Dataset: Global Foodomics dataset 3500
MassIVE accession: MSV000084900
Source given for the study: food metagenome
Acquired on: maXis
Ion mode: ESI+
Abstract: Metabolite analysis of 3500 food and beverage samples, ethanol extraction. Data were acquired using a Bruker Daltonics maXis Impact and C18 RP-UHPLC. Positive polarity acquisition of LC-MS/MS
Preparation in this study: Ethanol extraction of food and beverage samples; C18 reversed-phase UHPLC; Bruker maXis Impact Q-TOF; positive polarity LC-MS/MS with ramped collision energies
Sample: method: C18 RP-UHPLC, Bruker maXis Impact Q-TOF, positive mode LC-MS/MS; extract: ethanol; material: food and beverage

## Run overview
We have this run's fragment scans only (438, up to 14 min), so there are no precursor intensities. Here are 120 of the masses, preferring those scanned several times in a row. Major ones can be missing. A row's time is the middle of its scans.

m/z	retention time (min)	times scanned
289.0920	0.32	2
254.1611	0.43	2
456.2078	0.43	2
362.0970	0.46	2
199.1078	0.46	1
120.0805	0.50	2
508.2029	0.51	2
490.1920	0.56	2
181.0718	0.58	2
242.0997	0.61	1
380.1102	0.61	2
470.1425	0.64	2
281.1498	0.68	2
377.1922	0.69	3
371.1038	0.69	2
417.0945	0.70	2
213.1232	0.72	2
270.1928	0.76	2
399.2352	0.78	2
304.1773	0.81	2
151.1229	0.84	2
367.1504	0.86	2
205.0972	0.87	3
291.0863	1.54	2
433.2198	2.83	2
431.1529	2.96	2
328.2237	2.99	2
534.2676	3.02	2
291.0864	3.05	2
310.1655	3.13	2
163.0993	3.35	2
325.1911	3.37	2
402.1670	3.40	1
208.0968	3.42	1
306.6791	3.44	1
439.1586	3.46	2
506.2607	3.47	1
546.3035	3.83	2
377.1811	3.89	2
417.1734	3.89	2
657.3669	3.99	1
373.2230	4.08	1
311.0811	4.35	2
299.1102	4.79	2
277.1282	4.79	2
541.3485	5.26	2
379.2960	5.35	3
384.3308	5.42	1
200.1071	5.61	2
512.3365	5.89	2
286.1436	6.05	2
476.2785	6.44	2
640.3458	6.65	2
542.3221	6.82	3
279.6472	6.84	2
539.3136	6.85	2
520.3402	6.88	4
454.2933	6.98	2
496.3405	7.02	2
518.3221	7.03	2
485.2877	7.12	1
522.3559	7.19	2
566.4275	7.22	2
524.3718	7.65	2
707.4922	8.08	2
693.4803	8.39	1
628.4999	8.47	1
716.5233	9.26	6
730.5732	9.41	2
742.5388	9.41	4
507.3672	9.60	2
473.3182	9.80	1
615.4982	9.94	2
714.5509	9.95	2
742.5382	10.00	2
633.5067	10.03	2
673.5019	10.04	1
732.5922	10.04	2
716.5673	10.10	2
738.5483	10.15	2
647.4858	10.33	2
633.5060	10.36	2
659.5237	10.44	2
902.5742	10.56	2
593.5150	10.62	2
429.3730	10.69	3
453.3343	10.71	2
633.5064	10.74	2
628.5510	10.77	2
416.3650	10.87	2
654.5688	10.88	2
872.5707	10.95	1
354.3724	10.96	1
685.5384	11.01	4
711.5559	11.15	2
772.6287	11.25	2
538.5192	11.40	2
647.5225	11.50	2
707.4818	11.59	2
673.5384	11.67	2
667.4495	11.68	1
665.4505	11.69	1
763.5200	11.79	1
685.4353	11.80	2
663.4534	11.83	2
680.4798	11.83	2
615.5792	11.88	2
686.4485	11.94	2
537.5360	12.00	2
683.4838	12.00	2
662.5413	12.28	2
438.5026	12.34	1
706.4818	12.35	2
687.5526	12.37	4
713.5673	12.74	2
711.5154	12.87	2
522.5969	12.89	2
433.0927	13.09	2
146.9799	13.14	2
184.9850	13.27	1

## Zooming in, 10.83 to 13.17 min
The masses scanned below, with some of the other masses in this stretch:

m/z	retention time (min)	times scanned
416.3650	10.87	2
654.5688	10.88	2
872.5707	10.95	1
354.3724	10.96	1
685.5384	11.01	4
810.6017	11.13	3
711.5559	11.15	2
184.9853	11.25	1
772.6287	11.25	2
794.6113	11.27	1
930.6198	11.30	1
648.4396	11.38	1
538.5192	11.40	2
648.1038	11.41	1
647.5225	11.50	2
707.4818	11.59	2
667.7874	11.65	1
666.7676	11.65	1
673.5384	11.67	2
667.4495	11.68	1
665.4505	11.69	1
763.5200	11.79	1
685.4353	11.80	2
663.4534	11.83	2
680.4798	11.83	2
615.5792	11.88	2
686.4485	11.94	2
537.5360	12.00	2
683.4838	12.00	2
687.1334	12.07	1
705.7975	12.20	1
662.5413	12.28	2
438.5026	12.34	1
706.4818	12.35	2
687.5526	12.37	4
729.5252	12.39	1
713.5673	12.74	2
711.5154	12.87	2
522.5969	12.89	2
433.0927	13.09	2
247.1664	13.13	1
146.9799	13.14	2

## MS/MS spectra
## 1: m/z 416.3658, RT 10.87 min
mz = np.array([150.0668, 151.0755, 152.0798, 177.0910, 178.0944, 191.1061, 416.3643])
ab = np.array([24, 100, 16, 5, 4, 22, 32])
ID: Candidate ion formulas, none certain: C24H51NO2P+, score 0.14. Fragments with one fitting formula: 151.0755 C9H11O2+.

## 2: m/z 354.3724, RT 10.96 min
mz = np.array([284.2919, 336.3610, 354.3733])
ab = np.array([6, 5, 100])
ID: Tentative composition C23H48NO+. A better scan would help confirm this.

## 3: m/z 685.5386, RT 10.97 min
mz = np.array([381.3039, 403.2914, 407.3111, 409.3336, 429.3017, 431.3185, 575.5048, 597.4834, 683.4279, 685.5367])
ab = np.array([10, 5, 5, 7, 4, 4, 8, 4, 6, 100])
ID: Tentative composition C41H74NaO6+. A better scan would help confirm this.

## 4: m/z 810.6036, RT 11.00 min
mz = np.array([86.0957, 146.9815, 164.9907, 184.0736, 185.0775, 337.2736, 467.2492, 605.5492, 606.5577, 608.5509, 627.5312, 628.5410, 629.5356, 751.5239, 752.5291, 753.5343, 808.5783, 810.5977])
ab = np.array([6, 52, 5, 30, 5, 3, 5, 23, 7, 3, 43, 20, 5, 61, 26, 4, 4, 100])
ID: A weak lead: PC 38:4, C46H84NO8P, [M+H]+. A better scan would help confirm this.
Peak formulas, by exact mass: m/z 810.5977 C46H85NO8P+ precursor | m/z 751.5239 C43H76O8P+ (loss of C3H9N) | m/z 628.5410 C37H75NO4P+ | m/z 627.5312 C41H71O4+ | m/z 605.5492 C39H73O4+ | m/z 337.2736 C21H37O3+ | m/z 184.0736 C5H15NO4P+ | m/z 86.0957 C5H12N+

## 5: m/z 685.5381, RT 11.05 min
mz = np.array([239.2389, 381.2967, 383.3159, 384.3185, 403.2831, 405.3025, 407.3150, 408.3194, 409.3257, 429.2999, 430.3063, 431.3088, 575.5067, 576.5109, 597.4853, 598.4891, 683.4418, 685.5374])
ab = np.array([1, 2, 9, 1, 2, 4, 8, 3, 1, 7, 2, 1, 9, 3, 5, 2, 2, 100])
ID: Composition C41H74NaO6+; not identified further. A better scan would help confirm this.

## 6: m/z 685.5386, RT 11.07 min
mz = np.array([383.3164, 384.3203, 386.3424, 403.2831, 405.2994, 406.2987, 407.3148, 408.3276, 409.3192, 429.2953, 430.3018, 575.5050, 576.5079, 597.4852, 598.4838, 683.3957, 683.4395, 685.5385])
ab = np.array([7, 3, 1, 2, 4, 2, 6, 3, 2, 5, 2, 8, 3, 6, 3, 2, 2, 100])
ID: Composition C41H74NaO6+; not identified further.

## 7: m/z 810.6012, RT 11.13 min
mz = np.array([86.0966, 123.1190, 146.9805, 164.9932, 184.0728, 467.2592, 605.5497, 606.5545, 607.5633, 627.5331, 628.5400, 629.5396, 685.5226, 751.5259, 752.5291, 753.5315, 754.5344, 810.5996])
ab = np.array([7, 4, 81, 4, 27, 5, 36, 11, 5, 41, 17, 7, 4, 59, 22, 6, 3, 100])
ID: Composition C44H86NNaO8P+; not identified further. Class: Glycerophospholipids.
Peak formulas, by exact mass: m/z 810.5996 C44H86NNaO8P+ precursor | m/z 751.5259 C41H77NaO8P+ (loss of C3H9N) | m/z 605.5497 C39H73O4+ | m/z 86.0966 C5H12N+

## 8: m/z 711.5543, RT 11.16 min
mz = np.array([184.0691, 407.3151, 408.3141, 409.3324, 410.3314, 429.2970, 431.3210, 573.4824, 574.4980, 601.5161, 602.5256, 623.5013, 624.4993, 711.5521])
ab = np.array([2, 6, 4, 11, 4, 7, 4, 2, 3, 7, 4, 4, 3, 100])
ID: Composition C43H76NaO6+; not identified further.

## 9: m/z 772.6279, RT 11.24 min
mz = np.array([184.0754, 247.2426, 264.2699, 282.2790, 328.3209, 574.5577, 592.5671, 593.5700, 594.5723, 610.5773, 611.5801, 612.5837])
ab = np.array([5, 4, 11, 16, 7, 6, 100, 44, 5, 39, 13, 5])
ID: Ion C44H86NO9+, likely [M+H]+ of C44H85NO9; structure open.
Peak formulas, by exact mass: m/z 610.5773 C38H76NO4+ | m/z 592.5671 C38H74NO3+ | m/z 328.3209 C20H42NO2+ | m/z 282.2790 C18H36NO+ | m/z 184.0754 C12H10NO+

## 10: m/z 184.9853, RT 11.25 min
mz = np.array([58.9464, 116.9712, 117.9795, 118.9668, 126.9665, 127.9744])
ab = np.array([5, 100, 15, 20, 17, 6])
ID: Likely inorganic or metal-containing ion.

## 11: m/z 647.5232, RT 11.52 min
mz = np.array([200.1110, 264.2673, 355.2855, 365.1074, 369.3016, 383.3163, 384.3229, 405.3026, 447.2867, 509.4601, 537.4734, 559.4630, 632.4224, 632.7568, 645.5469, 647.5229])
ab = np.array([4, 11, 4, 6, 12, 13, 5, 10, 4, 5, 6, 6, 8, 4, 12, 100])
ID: Composition C38H72NaO6+; not identified further. A better scan would help confirm this.

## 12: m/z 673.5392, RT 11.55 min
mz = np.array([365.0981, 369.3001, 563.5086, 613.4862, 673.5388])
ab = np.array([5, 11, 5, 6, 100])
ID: Composition C40H74NaO6+; not identified further. A better scan would help confirm this.

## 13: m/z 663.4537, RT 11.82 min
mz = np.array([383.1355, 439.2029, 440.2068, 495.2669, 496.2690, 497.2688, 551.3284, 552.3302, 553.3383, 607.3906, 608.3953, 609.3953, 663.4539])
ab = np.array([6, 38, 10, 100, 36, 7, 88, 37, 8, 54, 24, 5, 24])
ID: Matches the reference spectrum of Tris(2,4-di-tert-butylphenyl)phosphate. Formula C42H63O4P, ion [M+H]+, structure CC(C)(C)c1ccc(OP(=O)(Oc2ccc(C(C)(C)C)cc2C(C)(C)C)Oc2ccc(C(C)(C)C)cc2C(C)(C)C)c(C(C)(C)C)c1.
Peak formulas, by exact mass: m/z 663.4539 C42H64O4P+ precursor | m/z 607.3906 C38H56O4P+ (loss of C4H8) | m/z 551.3284 C34H48O4P+ | m/z 495.2669 C30H40O4P+ | m/z 439.2029 C26H32O4P+

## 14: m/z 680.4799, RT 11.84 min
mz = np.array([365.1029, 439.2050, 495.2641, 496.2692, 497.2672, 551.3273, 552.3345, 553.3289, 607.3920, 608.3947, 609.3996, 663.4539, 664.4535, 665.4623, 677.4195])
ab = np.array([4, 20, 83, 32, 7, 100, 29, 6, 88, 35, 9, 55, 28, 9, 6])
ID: Comes out with scan 13, and together they fit one molecule, C42H63O4P, as [M+H]+ there and [M+NH4]+ here. Likely Tris(2,4-di-tert-butylphenyl)phosphate, CC(C)(C)c1ccc(OP(=O)(Oc2ccc(C(C)(C)C)cc2C(C)(C)C)Oc2ccc(C(C)(C)C)cc2C(C)(C)C)c(C(C)(C)C)c1 (C42H63O4P, [M+NH4]+). Class: Organic phosphoric acids and derivatives.
Structure candidates for C42H63O4P [M+NH4]+, most likely first: Tris(2,4-di-tert-butylphenyl)phosphate, CC(C)(C)c1ccc(OP(=O)(Oc2ccc(C(C)(C)C)cc2C(C)(C)C)Oc2ccc(C(C)(C)C)cc2C(C)(C)C)c(C(C)(C)C)c1 (80%) | none of these (20%)
Peak formulas, by exact mass: m/z 663.4539 C42H64O4P+ (loss of NH3) | m/z 607.3920 C38H56O4P+ (loss of C4H11N) | m/z 552.3345 C34H49O4P+• | m/z 551.3273 C34H48O4P+ | m/z 495.2641 C30H40O4P+

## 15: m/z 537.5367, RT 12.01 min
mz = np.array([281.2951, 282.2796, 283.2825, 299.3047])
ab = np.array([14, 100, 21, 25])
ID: Tentatively N-[2-(hexadecanoylamino)ethyl]hexadecanamide, CCCCCCCCCCCCCCCC(=O)NCCNC(=O)CCCCCCCCCCCCCCC or a related isomer (C34H68N2O2, [M+H]+).
Peak formulas, by exact mass: m/z 299.3047 C18H39N2O+ | m/z 282.2796 C18H36NO+ | m/z 281.2951 C18H37N2+

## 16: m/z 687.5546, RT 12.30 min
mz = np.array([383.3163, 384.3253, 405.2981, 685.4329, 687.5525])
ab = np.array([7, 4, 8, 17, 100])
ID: Composition C41H76NaO6+; not identified further. A better scan would help confirm this.

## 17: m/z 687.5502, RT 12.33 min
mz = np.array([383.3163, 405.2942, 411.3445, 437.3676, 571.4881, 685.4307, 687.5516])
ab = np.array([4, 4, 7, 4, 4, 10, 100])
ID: Composition C41H76NaO6+; not identified further.

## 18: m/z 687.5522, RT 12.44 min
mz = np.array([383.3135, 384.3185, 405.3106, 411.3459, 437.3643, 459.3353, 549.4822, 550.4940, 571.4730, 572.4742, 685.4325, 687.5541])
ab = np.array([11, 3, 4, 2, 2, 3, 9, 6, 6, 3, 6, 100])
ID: Tentative composition C41H76NaO6+.
Peak formulas, by exact mass: m/z 687.5541 C41H76NaO6+ precursor | m/z 549.4822 C33H66NaO4+ | m/z 411.3459 C25H47O4+

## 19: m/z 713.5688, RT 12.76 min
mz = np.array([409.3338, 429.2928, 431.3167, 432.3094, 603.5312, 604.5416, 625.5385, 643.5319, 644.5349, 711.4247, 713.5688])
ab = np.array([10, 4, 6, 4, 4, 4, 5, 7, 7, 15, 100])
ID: Composition C43H78NaO6+; not identified further. A better scan would help confirm this.

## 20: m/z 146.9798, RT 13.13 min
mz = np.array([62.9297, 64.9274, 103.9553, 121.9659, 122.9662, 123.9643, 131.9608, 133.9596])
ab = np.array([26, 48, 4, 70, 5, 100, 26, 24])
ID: Likely inorganic or metal-containing ion.

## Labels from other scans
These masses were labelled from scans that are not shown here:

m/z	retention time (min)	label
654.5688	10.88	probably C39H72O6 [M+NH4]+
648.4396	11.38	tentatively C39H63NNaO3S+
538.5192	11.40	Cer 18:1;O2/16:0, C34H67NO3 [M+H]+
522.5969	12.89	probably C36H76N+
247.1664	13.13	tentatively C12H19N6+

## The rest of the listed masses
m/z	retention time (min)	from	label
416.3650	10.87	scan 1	no label
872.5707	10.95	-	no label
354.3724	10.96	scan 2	tentatively C23H48NO+
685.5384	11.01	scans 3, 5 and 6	tentatively C41H74NaO6+
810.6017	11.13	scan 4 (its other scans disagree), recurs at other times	tentatively PC 38:4, C46H84NO8P [M+H]+ (perhaps background, or a peak's tail)
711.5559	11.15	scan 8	probably C43H76NaO6+
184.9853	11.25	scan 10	probably an inorganic or metal-containing ion
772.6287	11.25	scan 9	probably C44H85NO9 [M+H]+
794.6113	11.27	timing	probably [M+Na]+ of the molecule that gives 772.6287 (C44H85NO9)
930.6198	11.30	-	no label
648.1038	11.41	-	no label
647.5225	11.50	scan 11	probably C38H72NaO6+
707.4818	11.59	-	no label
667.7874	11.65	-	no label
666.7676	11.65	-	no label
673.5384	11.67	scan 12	probably C40H74NaO6+
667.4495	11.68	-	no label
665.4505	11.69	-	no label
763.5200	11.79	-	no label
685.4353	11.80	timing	probably [M+Na]+ of the molecule that gives 663.4534 (putatively Tris(2,4-di-tert-butylphenyl)phosphate), usually a lab contaminant
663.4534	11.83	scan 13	putatively Tris(2,4-di-tert-butylphenyl)phosphate, C42H63O4P [M+H]+, usually a lab contaminant
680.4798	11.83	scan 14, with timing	probably [M+NH4]+ of the molecule that gives 663.4534 (putatively Tris(2,4-di-tert-butylphenyl)phosphate), usually a lab contaminant
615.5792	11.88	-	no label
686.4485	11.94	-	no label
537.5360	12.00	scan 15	tentatively N-[2-(hexadecanoylamino)ethyl]hexadecanamide or an isomer, C34H68N2O2 [M+H]+, usually a lab contaminant
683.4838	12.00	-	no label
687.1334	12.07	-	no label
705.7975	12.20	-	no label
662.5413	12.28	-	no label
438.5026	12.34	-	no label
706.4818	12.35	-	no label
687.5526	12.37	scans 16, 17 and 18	probably C41H76NaO6+
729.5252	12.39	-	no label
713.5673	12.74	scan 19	probably C43H78NaO6+
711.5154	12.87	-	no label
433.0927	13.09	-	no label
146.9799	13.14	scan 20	probably an inorganic or metal-containing ion

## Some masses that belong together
- At 11.25 min, 2 masses probably come from one molecule, C44H85NO9: 772.6287 [M+H]+ and 794.6113 [M+Na]+.
- At 11.83 min, 3 masses probably come from one molecule, putatively Tris(2,4-di-tert-butylphenyl)phosphate (C42H63O4P), usually a lab contaminant: 663.4534 [M+H]+, 685.4353 [M+Na]+ and 680.4798 [M+NH4]+.